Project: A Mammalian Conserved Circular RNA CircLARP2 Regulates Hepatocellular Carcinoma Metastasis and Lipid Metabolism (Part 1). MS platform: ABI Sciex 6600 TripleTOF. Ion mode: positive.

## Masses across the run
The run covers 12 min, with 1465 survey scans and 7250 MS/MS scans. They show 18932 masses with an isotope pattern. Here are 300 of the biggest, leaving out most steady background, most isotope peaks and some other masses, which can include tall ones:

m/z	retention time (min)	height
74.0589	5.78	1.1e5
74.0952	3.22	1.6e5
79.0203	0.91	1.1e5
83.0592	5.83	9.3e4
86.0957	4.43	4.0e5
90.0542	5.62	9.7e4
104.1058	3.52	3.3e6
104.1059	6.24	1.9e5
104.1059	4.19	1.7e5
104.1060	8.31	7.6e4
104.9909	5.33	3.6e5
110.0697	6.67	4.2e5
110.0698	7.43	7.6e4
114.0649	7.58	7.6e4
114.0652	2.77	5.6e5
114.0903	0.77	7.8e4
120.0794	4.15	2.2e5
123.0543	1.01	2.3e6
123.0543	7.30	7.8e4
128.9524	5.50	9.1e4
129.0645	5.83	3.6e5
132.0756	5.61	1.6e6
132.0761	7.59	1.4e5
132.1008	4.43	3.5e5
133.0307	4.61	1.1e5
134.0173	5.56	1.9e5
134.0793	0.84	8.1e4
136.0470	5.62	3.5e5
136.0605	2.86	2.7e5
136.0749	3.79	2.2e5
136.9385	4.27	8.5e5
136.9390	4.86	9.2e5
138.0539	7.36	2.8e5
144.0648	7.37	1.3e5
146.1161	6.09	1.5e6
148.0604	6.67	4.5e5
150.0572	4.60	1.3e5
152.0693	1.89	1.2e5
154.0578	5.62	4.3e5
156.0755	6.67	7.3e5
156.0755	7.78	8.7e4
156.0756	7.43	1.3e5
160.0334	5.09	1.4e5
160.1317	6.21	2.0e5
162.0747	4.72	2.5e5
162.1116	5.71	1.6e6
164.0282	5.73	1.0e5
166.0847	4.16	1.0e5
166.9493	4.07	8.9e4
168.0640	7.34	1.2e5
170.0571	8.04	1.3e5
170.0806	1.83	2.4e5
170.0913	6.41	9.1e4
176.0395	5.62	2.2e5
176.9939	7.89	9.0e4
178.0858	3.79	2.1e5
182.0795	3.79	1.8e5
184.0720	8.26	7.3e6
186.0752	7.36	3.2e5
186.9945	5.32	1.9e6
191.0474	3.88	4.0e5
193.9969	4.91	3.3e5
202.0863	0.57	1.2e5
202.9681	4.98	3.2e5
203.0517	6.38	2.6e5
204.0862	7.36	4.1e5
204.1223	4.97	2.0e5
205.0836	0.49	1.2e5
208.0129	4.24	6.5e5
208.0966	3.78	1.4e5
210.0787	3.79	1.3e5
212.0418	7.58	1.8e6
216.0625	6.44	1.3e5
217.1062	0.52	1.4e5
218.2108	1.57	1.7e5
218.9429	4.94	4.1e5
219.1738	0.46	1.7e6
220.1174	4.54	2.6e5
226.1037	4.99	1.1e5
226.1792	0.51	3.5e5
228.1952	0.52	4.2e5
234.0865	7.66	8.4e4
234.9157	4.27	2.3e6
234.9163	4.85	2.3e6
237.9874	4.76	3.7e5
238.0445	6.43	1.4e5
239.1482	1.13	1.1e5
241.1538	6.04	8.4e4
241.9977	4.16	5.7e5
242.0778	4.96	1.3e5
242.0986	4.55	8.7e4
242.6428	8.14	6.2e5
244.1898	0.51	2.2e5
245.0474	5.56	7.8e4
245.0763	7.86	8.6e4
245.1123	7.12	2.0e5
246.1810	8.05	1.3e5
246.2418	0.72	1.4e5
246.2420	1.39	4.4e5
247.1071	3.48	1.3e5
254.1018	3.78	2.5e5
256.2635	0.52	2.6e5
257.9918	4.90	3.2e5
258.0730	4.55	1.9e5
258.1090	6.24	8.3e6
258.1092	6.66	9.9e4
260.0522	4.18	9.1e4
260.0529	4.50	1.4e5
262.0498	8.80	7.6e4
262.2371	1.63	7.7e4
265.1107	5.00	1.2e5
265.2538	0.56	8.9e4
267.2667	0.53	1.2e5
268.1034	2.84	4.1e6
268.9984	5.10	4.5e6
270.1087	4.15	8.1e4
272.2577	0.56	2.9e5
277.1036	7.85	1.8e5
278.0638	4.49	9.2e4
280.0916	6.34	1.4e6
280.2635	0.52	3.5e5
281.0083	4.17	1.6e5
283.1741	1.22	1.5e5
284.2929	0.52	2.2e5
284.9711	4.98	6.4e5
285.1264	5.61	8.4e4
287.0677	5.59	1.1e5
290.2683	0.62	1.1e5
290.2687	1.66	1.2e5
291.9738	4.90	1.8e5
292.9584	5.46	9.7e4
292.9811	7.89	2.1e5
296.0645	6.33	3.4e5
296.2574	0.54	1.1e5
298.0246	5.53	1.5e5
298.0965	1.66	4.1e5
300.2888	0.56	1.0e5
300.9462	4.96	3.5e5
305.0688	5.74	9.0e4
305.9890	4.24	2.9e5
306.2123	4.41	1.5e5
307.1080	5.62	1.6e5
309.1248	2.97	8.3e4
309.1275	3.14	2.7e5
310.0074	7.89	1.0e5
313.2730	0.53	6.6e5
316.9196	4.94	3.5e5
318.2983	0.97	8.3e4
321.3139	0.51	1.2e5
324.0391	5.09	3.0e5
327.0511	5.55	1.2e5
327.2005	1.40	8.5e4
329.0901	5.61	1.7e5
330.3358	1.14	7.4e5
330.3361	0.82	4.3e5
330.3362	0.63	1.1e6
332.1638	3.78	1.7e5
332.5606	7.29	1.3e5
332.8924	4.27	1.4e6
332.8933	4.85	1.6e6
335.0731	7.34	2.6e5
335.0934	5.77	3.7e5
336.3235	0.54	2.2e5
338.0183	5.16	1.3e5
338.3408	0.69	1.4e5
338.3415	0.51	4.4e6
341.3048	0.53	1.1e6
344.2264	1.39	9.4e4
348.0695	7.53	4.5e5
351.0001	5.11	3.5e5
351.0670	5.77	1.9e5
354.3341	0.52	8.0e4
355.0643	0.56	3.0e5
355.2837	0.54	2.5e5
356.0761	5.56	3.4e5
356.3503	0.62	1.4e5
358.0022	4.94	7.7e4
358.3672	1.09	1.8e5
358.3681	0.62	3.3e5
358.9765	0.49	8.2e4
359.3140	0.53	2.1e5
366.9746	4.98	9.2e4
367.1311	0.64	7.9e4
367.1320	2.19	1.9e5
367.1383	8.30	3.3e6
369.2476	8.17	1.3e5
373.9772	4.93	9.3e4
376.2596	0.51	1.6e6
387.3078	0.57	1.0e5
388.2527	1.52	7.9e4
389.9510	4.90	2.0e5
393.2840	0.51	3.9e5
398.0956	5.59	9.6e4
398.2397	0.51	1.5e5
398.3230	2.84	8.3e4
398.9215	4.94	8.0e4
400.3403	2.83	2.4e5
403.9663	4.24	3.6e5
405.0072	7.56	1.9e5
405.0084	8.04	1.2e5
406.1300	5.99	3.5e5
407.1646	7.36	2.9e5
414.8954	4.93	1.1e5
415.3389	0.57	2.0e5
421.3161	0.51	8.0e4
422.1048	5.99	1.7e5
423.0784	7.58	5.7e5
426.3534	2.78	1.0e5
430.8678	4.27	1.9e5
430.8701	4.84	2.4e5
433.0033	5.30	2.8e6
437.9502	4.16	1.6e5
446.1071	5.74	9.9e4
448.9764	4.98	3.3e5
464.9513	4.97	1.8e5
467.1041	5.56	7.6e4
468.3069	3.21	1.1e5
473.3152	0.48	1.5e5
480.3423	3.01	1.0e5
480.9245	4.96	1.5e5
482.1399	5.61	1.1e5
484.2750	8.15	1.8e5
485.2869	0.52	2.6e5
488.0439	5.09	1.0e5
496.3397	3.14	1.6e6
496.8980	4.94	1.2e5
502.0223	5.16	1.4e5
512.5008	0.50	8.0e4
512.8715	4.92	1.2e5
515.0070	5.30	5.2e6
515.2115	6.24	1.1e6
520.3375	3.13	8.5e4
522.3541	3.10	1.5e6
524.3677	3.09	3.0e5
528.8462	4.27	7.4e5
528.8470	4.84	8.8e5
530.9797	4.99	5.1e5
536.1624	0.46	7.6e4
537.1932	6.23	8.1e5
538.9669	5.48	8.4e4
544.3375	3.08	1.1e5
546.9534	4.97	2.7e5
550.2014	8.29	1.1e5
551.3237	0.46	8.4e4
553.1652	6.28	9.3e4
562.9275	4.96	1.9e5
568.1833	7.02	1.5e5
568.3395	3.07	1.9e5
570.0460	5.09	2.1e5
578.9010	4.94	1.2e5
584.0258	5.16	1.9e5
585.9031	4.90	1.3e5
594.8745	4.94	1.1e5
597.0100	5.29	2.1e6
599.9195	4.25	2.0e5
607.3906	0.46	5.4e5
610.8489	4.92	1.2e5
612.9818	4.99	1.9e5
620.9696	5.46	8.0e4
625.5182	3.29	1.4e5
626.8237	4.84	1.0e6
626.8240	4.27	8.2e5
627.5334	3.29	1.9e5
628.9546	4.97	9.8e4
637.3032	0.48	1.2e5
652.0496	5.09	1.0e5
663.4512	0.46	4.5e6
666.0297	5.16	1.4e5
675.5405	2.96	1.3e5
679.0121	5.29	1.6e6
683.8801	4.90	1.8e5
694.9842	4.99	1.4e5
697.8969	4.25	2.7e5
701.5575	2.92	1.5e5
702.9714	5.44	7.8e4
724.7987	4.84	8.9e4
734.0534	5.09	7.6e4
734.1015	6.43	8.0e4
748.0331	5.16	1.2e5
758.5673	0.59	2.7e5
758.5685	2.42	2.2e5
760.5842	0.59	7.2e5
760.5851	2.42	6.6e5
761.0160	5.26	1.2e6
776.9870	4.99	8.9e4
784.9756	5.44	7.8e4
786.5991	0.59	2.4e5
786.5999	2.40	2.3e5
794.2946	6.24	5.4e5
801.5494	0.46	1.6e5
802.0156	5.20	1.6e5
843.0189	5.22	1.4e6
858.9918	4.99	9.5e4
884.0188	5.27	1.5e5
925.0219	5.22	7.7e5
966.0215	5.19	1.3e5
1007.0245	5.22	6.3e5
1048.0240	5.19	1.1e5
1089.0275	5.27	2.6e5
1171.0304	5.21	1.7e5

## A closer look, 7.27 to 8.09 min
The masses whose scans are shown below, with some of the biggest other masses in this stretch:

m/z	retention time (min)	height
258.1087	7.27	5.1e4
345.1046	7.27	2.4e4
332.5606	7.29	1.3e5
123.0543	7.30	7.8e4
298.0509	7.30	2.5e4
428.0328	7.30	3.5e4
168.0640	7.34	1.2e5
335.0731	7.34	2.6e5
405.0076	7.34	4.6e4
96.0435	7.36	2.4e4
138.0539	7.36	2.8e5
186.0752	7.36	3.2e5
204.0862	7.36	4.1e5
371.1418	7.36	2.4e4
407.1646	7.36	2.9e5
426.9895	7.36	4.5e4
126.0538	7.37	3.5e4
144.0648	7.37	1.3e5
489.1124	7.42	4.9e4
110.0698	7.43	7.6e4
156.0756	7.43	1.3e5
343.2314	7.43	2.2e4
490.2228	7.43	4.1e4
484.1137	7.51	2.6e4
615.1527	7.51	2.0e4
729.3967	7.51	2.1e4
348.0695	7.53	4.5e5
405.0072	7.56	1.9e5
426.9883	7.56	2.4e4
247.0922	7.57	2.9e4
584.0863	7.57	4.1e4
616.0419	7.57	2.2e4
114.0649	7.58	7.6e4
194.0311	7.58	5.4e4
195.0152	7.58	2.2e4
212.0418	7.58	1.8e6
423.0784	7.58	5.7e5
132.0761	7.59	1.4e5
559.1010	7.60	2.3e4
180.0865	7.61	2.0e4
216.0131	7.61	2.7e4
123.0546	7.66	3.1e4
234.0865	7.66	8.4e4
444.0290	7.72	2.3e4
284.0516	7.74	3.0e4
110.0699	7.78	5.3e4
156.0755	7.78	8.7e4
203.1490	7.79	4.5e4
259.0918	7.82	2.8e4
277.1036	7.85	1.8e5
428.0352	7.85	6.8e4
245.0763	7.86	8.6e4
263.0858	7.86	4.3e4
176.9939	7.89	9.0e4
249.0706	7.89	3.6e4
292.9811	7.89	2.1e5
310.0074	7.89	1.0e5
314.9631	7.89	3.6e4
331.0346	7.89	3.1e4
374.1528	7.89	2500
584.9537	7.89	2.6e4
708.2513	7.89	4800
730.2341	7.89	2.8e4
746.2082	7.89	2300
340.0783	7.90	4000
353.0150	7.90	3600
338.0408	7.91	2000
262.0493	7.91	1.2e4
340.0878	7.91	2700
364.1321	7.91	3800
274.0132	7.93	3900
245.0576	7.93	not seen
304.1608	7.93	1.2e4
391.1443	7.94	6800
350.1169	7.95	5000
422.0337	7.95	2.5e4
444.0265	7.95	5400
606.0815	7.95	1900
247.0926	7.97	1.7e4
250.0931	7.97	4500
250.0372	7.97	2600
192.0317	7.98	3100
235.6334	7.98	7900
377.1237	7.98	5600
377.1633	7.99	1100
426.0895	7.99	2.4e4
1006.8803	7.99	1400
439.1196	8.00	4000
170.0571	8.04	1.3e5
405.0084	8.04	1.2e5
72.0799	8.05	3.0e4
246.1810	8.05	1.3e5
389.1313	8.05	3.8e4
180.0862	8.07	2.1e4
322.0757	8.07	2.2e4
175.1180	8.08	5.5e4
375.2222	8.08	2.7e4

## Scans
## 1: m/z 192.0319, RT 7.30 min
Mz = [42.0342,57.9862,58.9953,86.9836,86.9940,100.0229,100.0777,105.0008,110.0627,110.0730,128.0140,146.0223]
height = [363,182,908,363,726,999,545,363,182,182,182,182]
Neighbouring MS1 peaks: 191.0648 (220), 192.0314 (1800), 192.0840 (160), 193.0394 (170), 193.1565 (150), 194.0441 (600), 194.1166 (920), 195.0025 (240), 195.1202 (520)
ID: Tentative composition C6H10NO4S+.

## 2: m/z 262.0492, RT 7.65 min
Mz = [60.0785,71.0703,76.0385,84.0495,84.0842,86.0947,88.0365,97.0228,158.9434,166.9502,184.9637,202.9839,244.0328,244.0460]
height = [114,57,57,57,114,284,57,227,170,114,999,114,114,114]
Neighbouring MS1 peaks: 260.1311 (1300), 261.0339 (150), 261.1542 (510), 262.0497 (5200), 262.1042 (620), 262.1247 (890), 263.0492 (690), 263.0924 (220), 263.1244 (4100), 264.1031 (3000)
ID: Low-mass fragments fit 76.0385 C2H6NO2+. No formula scored well. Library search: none.

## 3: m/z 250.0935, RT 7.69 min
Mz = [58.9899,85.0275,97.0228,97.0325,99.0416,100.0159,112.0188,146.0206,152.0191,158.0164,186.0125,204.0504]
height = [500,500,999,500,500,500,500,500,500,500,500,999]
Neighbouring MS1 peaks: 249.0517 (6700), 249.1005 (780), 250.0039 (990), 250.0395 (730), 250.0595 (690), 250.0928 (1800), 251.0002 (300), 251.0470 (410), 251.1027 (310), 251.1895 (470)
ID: Ion formula C10H12N5O3+; adduct and structure open. May be an in-source fragment. The spectrum may be mixed.
Peak assignments: 85.0275 C4H5O2+ | 204.0504 C8H6N5O2+

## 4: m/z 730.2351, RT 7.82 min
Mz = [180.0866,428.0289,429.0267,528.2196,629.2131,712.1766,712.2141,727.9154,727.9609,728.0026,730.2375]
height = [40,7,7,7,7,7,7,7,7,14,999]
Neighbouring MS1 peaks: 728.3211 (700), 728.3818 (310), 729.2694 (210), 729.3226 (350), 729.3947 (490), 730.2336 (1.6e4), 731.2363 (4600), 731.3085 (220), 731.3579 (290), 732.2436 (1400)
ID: Tentative composition C26H45NNaO21+. A better scan would help confirm this.
Peak assignments: 180.0866 C6H14NO5+ | 629.2131 C21H41O21+ | 730.2375 C26H45NNaO21+ precursor
Possible structures for C26H45NO21 [M+Na]+ (probability): CC(=O)NC1C(OC2C(CO)OC(OC3C(CO)OC(OC4C(CO)OC(O)C(O)C4O)C(O)C3O)C(O)C2O)OC(CO)C(O)C1O: 0.05 | CC(=O)NC1C(OC2C(OCC3OC(O)C(O)C(OC4OC(CO)C(O)C(O)C4O)C3O)OC(CO)C(O)C2O)OC(CO)C(O)C1O: 0.04 | Man3GlcNAc, CC(=O)NC1C(O)OC(CO)C(OC2OC(COC3OC(CO)C(O)C(O)C3O)C(O)C(OC3OC(CO)C(O)C(O)C3O)C2O)C1O: 0.03 | beta-GalpNAc-(1->3)-Galp-(1->4)-Galp-(1->4)-Glcp, CC(=O)NC1C(OC2C(O)C(CO)OC(OC3C(CO)OC(OC4C(CO)OC(O)C(O)C4O)C(O)C3O)C2O)OC(CO)C(O)C1O: 0.03 | none of these: 0.85

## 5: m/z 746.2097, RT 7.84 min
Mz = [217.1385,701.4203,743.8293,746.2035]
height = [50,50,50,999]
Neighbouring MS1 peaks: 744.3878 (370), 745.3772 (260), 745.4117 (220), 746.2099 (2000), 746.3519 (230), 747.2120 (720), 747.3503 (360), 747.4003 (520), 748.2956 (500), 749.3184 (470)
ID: Appears at about the same time as scan 4, and together they fit one molecule, C26H45NO21, as [M+Na]+ there and [M+K]+ here. The ion is then C26H45KNO21+.

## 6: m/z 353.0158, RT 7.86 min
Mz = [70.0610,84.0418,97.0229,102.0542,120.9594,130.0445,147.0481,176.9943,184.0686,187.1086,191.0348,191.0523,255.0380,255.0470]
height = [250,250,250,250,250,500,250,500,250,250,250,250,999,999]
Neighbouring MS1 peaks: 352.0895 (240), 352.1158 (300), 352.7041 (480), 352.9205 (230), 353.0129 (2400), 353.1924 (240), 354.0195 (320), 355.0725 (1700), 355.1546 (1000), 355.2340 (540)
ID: Neutral losses: H3PO4 to 255.0380. Low-mass fragments fit 102.0542 C4H8NO2+. No formula scored well. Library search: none.

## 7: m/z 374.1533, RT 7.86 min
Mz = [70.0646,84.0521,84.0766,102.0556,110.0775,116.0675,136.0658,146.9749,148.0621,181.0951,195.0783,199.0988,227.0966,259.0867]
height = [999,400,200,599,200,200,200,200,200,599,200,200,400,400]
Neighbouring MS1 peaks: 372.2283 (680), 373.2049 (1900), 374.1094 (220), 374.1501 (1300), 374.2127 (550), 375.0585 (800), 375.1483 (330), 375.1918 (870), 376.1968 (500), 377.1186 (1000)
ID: Tentatively Pro-Glu-Glu, O=C(O)CCC(NC(=O)C(CCC(=O)O)NC(=O)C1CCCN1)C(=O)O or a related isomer (C15H23N3O8, [M+H]+). A better scan would help confirm this.
Peak assignments: 70.0646 C4H8N+ | 102.0556 C4H8NO2+

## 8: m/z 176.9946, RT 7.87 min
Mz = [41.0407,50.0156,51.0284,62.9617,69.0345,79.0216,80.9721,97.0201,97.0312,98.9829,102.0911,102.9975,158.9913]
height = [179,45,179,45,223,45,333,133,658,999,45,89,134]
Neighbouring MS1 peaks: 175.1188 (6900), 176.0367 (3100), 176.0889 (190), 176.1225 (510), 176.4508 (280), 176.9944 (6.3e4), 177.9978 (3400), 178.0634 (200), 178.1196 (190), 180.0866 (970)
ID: Ion C5H6O5P+, likely [M+H]+ of C5H5O5P; structure open.

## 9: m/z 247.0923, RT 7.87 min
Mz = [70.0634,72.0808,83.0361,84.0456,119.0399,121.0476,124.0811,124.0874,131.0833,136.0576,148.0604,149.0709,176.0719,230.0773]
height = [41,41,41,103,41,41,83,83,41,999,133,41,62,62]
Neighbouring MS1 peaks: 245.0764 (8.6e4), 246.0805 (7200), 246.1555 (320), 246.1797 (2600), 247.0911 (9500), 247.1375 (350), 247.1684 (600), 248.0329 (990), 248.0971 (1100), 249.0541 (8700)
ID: Ion formula C10H11N6O2+; adduct and structure open. A better scan would help confirm this. Some main peaks are unassigned, so the spectrum may be mixed.

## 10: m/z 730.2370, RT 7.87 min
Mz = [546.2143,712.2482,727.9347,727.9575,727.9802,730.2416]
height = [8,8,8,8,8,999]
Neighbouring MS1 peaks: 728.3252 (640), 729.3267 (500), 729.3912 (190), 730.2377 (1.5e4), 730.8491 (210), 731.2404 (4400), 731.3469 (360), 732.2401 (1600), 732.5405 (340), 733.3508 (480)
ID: Tentative composition C26H45NNaO21+. A better scan would help confirm this.

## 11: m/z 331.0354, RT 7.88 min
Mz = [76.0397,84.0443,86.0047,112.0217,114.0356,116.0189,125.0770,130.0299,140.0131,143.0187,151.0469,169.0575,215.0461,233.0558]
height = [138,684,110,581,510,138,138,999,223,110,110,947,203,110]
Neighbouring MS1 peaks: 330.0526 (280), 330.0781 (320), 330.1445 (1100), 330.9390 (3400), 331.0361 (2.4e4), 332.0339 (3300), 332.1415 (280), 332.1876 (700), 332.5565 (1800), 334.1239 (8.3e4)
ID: Ranked ion formulas (unconfirmed): C13H10F3N2O3S+, score 0.88. If right, neutral C13H9F3N2O3S, [M+H]+. Under C13H10F3N2O3S+: peaks explained: 233.0558 C12H10FN2S+, 151.0469 C5H6F3N2+, 84.0443 C4H6NO+, 76.0397 C2H6NO2+. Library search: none.

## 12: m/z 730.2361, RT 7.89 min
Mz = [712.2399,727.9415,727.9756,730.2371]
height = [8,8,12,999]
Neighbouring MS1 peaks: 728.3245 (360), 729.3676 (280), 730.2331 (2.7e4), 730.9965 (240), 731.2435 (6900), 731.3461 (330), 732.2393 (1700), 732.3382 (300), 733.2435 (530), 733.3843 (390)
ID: Tentative composition C26H45NNaO21+. A better scan would help confirm this.

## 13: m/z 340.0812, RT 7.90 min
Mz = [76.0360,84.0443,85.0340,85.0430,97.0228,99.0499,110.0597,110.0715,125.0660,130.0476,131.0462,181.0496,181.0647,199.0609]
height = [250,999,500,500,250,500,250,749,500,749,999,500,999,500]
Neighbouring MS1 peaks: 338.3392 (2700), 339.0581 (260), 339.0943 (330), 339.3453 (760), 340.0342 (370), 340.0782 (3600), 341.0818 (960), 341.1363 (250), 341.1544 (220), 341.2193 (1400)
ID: Neutral losses: C2H8NO4P to 199.0609. Low-mass fragments fit 84.0443 C4H6NO+. No formula scored well. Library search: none.

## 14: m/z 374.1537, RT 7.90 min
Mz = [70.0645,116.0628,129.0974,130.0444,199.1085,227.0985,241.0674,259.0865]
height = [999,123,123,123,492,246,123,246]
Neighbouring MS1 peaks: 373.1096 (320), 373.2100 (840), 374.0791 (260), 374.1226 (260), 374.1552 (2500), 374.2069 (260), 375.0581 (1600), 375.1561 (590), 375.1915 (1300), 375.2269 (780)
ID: Tentatively Pro-Glu-Glu, O=C(O)CCC(NC(=O)C(CCC(=O)O)NC(=O)C1CCCN1)C(=O)O or a related isomer (C15H23N3O8, [M+H]+).
Peak assignments: 70.0645 C4H8N+ | 199.1085 C9H15N2O3+ | 241.0674 C6H13N2O8+

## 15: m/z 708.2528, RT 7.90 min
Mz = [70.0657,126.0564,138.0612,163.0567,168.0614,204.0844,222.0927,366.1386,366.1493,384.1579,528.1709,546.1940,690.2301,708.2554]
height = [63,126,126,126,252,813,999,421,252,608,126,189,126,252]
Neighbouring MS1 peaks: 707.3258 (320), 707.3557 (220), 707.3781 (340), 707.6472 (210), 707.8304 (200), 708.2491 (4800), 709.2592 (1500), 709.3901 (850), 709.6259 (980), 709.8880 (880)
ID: Elutes with scan 4, and together they fit one molecule, C26H45NO21, as [M+Na]+ there and [M+H]+ here. Likely Glycan LNT, CC(=O)NC1C(OC2C(O)C(CO)OC(OC3C(CO)OC(O)C(O)C3O)C2O)OC(CO)C(O)C1OC1OC(CO)C(O)C(O)C1O or a close isomer (C26H45NO21, [M+H]+). A better scan would help confirm this.
Peak assignments: 70.0657 C4H8N+ | 204.0844 C8H14NO5+ | 222.0927 C15H12NO+ | 366.1386 C14H24NO10+ | 366.1493 C25H20NO2+ | 384.1579 C25H22NO3+ | 528.1709 C23H30NO13+ | 708.2554 C26H46NO21+ precursor

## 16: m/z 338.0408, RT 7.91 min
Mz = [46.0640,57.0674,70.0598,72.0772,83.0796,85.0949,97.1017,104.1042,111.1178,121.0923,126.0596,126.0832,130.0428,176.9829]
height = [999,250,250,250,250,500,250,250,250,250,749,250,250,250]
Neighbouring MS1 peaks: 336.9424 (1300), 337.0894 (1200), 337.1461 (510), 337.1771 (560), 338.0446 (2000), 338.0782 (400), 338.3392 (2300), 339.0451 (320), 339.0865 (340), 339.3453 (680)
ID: Low-mass fragments fit 111.1178 C8H15+, 97.1017 C7H13+, 46.0640 C2H8N+. No formula scored well. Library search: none.

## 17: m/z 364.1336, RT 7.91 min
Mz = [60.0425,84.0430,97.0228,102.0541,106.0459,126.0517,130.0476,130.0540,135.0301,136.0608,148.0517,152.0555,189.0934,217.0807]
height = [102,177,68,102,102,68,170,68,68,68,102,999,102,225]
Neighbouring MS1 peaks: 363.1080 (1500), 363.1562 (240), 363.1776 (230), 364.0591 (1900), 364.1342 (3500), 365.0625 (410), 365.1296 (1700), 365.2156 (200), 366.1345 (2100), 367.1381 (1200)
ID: Tentative composition C13H22N3O9+. The call may need more than this one scan.
Peak assignments: 84.0430 C4H6NO+ | 102.0541 C4H8NO2+ | 136.0608 C4H10NO4+ | 152.0555 C4H10NO5+ | 217.0807 C8H13N2O5+
Possible structures for C13H21N3O9 [M+H]+ (probability): Ser-Glu-Glu, NC(CO)C(=O)NC(CCC(=O)O)C(=O)NC(CCC(=O)O)C(=O)O: 0.44 | none of these: 0.56

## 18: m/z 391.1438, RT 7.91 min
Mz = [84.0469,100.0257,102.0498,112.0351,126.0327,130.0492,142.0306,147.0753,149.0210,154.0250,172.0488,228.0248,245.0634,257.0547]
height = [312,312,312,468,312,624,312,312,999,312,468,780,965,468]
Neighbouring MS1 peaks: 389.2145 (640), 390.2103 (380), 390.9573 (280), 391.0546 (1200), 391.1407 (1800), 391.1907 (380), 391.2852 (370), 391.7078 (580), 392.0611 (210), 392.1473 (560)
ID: Low-mass fragments fit 147.0753 C5H11N2O3+. Ranked ion formulas (unconfirmed): C18H23N4O4S+, score 0.14. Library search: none. The spectrum may be mixed.

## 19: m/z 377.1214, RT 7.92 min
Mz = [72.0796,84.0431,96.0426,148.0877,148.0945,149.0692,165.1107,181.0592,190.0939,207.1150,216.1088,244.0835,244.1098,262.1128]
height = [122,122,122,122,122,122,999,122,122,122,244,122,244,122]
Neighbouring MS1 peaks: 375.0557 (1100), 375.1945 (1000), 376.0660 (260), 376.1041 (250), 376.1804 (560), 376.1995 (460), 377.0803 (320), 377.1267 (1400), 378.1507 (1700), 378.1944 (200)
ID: Low-mass fragments fit 72.0796 C4H10N+. No formula scored well. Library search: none.

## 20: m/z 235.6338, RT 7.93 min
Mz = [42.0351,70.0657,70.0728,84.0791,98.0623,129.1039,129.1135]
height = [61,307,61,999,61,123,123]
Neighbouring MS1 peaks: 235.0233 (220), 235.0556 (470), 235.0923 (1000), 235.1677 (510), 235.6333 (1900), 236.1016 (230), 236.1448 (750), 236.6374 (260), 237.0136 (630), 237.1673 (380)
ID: No formula scored well. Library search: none. The spectrum may be mixed.

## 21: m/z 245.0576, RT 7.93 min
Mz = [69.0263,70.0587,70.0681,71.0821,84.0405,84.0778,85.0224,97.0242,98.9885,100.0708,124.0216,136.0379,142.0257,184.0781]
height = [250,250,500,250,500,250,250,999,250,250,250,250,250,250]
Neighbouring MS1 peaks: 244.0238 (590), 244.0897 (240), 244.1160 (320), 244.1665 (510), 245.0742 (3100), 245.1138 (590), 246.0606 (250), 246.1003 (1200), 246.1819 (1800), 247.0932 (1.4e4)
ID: Tentative composition C7H14N2NaO4S+. Another ion of the same compound would help confirm this. Some main peaks are unassigned, so the spectrum may be mixed.

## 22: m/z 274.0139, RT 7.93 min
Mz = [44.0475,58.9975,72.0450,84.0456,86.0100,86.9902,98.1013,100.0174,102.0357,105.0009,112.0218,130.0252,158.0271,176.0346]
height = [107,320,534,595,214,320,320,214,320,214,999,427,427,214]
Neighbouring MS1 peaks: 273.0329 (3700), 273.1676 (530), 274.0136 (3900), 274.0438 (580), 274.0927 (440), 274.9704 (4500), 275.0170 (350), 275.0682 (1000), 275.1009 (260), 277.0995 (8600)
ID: Low-mass fragments fit 84.0456 C4H6NO+, 72.0450 C3H6NO+. No formula scored well. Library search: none.

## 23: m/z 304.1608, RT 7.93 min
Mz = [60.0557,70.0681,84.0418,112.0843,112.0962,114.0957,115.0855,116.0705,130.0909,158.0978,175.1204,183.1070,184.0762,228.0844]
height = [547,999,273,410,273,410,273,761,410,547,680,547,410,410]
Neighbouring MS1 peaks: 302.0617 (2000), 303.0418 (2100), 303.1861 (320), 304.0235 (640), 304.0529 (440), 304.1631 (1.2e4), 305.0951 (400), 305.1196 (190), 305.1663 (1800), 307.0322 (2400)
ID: Neutral losses: C5H7NO3 to 175.1204. Low-mass fragments fit 116.0705 C5H10NO2+, 115.0855 C5H11N2O+. No formula scored well. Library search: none.

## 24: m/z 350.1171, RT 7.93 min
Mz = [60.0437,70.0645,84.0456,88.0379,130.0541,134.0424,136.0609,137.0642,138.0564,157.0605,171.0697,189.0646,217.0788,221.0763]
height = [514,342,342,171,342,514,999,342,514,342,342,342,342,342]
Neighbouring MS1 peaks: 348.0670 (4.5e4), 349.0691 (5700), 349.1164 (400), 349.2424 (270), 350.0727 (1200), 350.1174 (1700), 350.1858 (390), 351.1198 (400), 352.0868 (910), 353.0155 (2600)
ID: Neutral losses: C5H7NO3 to 221.0763. Low-mass fragments fit 88.0379 C3H6NO2+, 84.0456 C4H6NO+, 70.0645 C4H8N+, 60.0437 C2H6NO+. No formula scored well. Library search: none. The spectrum may be mixed.

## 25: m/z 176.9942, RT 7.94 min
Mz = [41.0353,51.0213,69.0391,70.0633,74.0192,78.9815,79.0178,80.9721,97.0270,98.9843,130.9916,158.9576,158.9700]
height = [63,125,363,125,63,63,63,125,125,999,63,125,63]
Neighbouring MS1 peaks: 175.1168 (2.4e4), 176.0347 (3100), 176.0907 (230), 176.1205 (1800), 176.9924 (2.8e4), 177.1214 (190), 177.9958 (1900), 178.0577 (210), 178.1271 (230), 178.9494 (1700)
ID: Neutral losses: HPO3 to 97.0270. Low-mass fragments fit 79.0178 C5H3O+. No formula scored well. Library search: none.

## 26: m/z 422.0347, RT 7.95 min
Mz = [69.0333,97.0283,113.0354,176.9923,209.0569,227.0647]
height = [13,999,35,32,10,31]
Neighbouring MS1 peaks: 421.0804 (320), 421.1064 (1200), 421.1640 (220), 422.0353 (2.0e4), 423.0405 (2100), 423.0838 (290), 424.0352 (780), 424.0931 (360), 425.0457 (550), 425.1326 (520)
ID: Likely Uridine 5'-diphosphate, O=c1ccn(C2OC(COP(=O)(O)OP(=O)(O)O)C(O)C2O)c(=O)[nH]1 (C9H14N2O12P2, [M+NH4]+).
Peak assignments: 97.0283 C5H5O2+
Possible structures for C9H14N2O12P2 [M+NH4]+ (probability): Uridine 5'-diphosphate, O=c1ccn(C2OC(COP(=O)(O)OP(=O)(O)O)C(O)C2O)c(=O)[nH]1: 0.88 | none of these: 0.12

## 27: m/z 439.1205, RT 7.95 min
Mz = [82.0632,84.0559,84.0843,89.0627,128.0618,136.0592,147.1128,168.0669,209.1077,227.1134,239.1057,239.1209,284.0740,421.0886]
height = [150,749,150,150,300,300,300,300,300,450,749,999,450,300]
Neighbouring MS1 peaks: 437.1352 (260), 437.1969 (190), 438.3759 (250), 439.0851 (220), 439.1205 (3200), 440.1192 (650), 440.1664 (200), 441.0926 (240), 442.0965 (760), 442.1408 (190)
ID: Ranked ion formulas (unconfirmed): C14H24N4O10P+, score 0.12. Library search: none.

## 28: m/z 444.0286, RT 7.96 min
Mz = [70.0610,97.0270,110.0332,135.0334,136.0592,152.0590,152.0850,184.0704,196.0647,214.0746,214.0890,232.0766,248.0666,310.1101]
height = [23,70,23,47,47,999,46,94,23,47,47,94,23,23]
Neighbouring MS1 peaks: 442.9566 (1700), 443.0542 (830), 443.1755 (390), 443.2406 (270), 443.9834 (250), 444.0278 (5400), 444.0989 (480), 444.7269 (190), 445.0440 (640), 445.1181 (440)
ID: Tentatively Guanosine diphosphate, Nc1nc(=O)c2ncn(C3OC(COP(=O)(O)OP(=O)(O)O)C(O)C3O)c2[nH]1 (C10H15N5O11P2, [M+H]+). Likely class: Purine nucleotides. A better scan would help confirm this.
Peak assignments: 136.0592 C4H10NO4+ | 184.0704 C7H10N3O3+
Possible structures for C10H15N5O11P2 [M+H]+ (probability): Guanosine diphosphate, Nc1nc(=O)c2ncn(C3OC(COP(=O)(O)OP(=O)(O)O)C(O)C3O)c2[nH]1: 0.67 | none of these: 0.33

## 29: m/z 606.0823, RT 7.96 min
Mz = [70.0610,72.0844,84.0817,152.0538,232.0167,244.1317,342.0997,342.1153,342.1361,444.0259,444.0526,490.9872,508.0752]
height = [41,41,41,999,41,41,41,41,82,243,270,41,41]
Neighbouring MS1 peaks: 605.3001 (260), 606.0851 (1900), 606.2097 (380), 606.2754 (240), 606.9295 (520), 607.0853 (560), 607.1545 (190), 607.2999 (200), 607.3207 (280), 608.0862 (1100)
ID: Likely Guanosine diphosphate mannose, Nc1nc2c(ncn2C2OC(COP(=O)(O)OP(=O)(O)OC3OC(CO)C(O)C(O)C3O)C(O)C2O)c(=O)[nH]1 or a close isomer (C16H25N5O16P2, [M+H]+). A better scan would help confirm this.
Peak assignments: 84.0817 C5H10N+

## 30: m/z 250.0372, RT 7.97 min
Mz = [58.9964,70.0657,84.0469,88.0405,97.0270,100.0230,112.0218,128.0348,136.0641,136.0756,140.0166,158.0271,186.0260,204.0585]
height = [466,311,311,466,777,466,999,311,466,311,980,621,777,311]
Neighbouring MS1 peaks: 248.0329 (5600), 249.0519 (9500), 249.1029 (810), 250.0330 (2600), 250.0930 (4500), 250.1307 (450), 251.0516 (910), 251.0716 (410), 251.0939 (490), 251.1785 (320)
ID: Tentative composition C8H12NO6S+.
Peak assignments: 70.0657 C4H8N+ | 88.0405 C3H6NO2+ | 97.0270 C5H5O2+ | 112.0218 C5H6NS+ | 128.0348 C5H6NO3+ | 136.0756 C8H10NO+ | 140.0166 C6H6NOS+ | 158.0271 C6H8NO2S+

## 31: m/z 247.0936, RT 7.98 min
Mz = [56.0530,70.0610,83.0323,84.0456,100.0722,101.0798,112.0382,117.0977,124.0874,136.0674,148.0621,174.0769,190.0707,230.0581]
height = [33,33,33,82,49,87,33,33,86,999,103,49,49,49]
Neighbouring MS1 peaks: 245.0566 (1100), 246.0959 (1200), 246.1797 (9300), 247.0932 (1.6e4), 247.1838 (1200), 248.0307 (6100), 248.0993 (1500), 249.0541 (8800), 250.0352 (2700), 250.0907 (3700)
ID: Tentative composition C10H11N6O2+. A better scan would help confirm this. Some main peaks are unassigned, so the spectrum may be mixed.

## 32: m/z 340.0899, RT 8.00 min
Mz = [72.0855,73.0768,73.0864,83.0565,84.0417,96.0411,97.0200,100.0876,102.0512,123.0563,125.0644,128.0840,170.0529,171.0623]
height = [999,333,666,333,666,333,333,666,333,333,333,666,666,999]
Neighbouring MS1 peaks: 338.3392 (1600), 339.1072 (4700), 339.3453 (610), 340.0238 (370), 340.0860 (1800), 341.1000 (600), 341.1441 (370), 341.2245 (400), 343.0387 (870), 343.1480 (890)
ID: Tentative composition C11H18NO11+. Another ion of the same compound would help confirm this. Some main peaks are unassigned, so the spectrum may be mixed.

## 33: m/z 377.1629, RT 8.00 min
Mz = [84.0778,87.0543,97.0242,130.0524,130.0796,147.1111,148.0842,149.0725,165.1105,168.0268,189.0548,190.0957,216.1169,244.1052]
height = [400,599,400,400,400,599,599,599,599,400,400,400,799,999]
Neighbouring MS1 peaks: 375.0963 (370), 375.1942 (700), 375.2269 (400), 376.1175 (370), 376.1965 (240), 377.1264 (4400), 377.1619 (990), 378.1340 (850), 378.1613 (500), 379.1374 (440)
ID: Low-mass fragments fit 147.1111 C6H15N2O2+, 87.0543 C3H7N2O+. No formula scored well. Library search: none. The spectrum may be mixed.

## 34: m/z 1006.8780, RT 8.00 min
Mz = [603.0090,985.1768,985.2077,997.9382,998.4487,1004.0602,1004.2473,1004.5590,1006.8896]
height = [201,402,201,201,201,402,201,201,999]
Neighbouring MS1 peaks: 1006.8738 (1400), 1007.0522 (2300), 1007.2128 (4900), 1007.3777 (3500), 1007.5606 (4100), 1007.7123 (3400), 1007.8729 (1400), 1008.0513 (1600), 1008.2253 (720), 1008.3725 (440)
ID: Tentative composition C65H116NO6+. The spectrum may be mixed.

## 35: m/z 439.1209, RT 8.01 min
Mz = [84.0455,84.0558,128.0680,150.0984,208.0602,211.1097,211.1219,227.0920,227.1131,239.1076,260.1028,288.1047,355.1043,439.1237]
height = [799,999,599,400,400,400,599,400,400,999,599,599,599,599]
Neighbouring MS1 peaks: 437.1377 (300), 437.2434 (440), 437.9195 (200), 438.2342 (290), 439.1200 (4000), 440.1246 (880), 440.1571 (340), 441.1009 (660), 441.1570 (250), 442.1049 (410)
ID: Low-mass fragments fit 84.0455 C4H6NO+. Ranked ion formulas (unconfirmed): C14H24N4O10P+, score 0.13; C19H20N4NaO7+, score 0.10. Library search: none.

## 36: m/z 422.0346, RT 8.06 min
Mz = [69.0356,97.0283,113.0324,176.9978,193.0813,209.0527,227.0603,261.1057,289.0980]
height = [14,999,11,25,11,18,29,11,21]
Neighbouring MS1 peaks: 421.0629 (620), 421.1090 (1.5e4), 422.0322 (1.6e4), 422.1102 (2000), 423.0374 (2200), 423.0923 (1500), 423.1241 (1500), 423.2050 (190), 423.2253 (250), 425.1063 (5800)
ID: Likely Uridine 5'-diphosphate, O=c1ccn(C2OC(COP(=O)(O)OP(=O)(O)O)C(O)C2O)c(=O)[nH]1 (C9H14N2O12P2, [M+NH4]+).
Peak assignments: 97.0283 C5H5O2+
Possible structures for C9H14N2O12P2 [M+NH4]+ (probability): Uridine 5'-diphosphate, O=c1ccn(C2OC(COP(=O)(O)OP(=O)(O)O)C(O)C2O)c(=O)[nH]1: 0.88 | none of these: 0.12

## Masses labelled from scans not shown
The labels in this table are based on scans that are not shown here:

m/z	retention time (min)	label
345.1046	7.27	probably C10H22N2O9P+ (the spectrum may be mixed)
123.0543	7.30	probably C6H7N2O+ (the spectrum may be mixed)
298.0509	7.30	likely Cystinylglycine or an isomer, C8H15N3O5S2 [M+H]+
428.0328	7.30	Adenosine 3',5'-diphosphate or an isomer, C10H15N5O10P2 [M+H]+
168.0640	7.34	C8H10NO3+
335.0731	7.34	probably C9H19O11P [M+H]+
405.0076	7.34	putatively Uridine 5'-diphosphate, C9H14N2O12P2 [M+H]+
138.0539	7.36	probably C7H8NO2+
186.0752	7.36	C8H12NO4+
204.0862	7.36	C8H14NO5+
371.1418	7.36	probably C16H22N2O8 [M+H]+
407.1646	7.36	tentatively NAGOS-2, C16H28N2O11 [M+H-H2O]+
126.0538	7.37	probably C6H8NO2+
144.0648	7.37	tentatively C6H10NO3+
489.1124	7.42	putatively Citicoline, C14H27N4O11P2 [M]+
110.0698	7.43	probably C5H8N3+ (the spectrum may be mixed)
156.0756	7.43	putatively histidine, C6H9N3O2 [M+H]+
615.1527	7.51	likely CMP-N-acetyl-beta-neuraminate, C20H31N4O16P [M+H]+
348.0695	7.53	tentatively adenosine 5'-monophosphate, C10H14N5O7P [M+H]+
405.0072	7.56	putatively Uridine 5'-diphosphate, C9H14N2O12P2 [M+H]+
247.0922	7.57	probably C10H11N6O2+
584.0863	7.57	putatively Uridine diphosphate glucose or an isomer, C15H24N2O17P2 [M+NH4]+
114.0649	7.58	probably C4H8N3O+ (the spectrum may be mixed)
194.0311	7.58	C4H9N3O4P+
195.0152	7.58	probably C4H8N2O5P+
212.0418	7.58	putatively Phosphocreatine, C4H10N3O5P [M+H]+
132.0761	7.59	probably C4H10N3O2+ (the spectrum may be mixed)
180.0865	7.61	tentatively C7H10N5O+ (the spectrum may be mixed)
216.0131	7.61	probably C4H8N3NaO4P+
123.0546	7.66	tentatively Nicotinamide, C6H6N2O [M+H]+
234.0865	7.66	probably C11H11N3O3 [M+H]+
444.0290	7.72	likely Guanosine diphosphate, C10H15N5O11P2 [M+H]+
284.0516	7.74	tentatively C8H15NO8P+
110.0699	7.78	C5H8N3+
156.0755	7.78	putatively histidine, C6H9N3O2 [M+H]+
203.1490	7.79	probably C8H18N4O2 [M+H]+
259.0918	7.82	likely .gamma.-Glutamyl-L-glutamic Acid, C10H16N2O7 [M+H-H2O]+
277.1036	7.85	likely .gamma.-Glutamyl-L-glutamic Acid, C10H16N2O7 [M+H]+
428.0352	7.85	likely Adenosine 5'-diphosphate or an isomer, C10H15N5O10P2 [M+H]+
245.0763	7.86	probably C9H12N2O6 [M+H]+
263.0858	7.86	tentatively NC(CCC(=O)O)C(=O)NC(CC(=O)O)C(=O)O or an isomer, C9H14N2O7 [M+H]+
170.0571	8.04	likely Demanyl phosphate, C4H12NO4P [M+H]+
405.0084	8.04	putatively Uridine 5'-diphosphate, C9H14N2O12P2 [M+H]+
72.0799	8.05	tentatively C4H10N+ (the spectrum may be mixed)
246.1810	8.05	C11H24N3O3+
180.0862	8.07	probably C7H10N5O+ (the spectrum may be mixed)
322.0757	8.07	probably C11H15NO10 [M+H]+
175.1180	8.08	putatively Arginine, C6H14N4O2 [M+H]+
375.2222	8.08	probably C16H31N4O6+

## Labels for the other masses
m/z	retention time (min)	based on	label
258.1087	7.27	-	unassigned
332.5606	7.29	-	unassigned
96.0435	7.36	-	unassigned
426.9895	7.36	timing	probably [M+Na]+ of the molecule that gives 405.0076 (putatively Uridine 5'-diphosphate)
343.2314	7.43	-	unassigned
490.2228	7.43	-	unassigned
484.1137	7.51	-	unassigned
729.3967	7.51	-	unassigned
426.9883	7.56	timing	probably [M+Na]+ of the molecule that gives 405.0072 (putatively Uridine 5'-diphosphate)
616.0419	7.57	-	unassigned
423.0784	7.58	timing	probably [2M+H]+ of the molecule that gives 212.0418 (putatively Phosphocreatine)
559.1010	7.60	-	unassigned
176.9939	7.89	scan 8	probably C5H5O5P [M+H]+
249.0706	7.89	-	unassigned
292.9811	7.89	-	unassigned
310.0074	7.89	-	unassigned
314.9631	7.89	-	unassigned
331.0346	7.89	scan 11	unassigned
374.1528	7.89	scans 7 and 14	tentatively Pro-Glu-Glu or an isomer, C15H23N3O8 [M+H]+
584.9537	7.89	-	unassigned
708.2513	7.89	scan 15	likely Glycan LNT or an isomer, C26H45NO21 [M+H]+
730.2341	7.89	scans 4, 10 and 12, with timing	probably [M+Na]+ of the molecule that gives 708.2513 (likely Glycan LNT or an isomer)
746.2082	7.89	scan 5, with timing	probably [M+K]+ of the molecule that gives 708.2513 (likely Glycan LNT or an isomer)
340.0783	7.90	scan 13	unassigned
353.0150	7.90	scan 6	unassigned
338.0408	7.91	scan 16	unassigned
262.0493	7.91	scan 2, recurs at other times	unassigned (perhaps background, or a peak's tail)
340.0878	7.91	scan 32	tentatively C11H18NO11+ (the spectrum may be mixed)
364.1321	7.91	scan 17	tentatively C13H22N3O9+
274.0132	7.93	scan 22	unassigned
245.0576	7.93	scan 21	tentatively C7H14N2NaO4S+ (the spectrum may be mixed) (not in the survey scan, so doubtful)
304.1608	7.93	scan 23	unassigned
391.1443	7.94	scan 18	unassigned
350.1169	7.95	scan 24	unassigned
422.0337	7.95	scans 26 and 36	likely Uridine 5'-diphosphate, C9H14N2O12P2 [M+NH4]+
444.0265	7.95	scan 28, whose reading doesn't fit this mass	unassigned
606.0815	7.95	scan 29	likely Guanosine diphosphate mannose or an isomer, C16H25N5O16P2 [M+H]+
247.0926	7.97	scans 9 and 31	probably C10H11N6O2+ (the spectrum may be mixed)
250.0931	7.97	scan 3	probably C10H12N5O3+ (the spectrum may be mixed)
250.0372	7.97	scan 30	tentatively C8H12NO6S+
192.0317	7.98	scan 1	tentatively C6H10NO4S+
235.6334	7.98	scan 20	unassigned
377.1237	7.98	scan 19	unassigned
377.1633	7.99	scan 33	unassigned
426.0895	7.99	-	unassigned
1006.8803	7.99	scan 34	tentatively C65H116NO6+ (the spectrum may be mixed)
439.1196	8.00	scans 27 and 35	unassigned
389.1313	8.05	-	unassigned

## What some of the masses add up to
- At 7.34 min, 2 masses probably come from one molecule, putatively Uridine 5'-diphosphate (C9H14N2O12P2): 405.0076 [M+H]+ and 426.9895 [M+Na]+.
- At 7.56 min, 2 masses probably come from one molecule, putatively Uridine 5'-diphosphate (C9H14N2O12P2): 405.0072 [M+H]+ and 426.9883 [M+Na]+.
- At 7.58 min, 2 masses probably come from one molecule, putatively Phosphocreatine (C4H10N3O5P): 212.0418 [M+H]+ and 423.0784 [2M+H]+.
- At 7.89 min, 3 masses probably come from one molecule, likely Glycan LNT or an isomer (C26H45NO21): 708.2513 [M+H]+, 730.2341 [M+Na]+ and 746.2082 [M+K]+.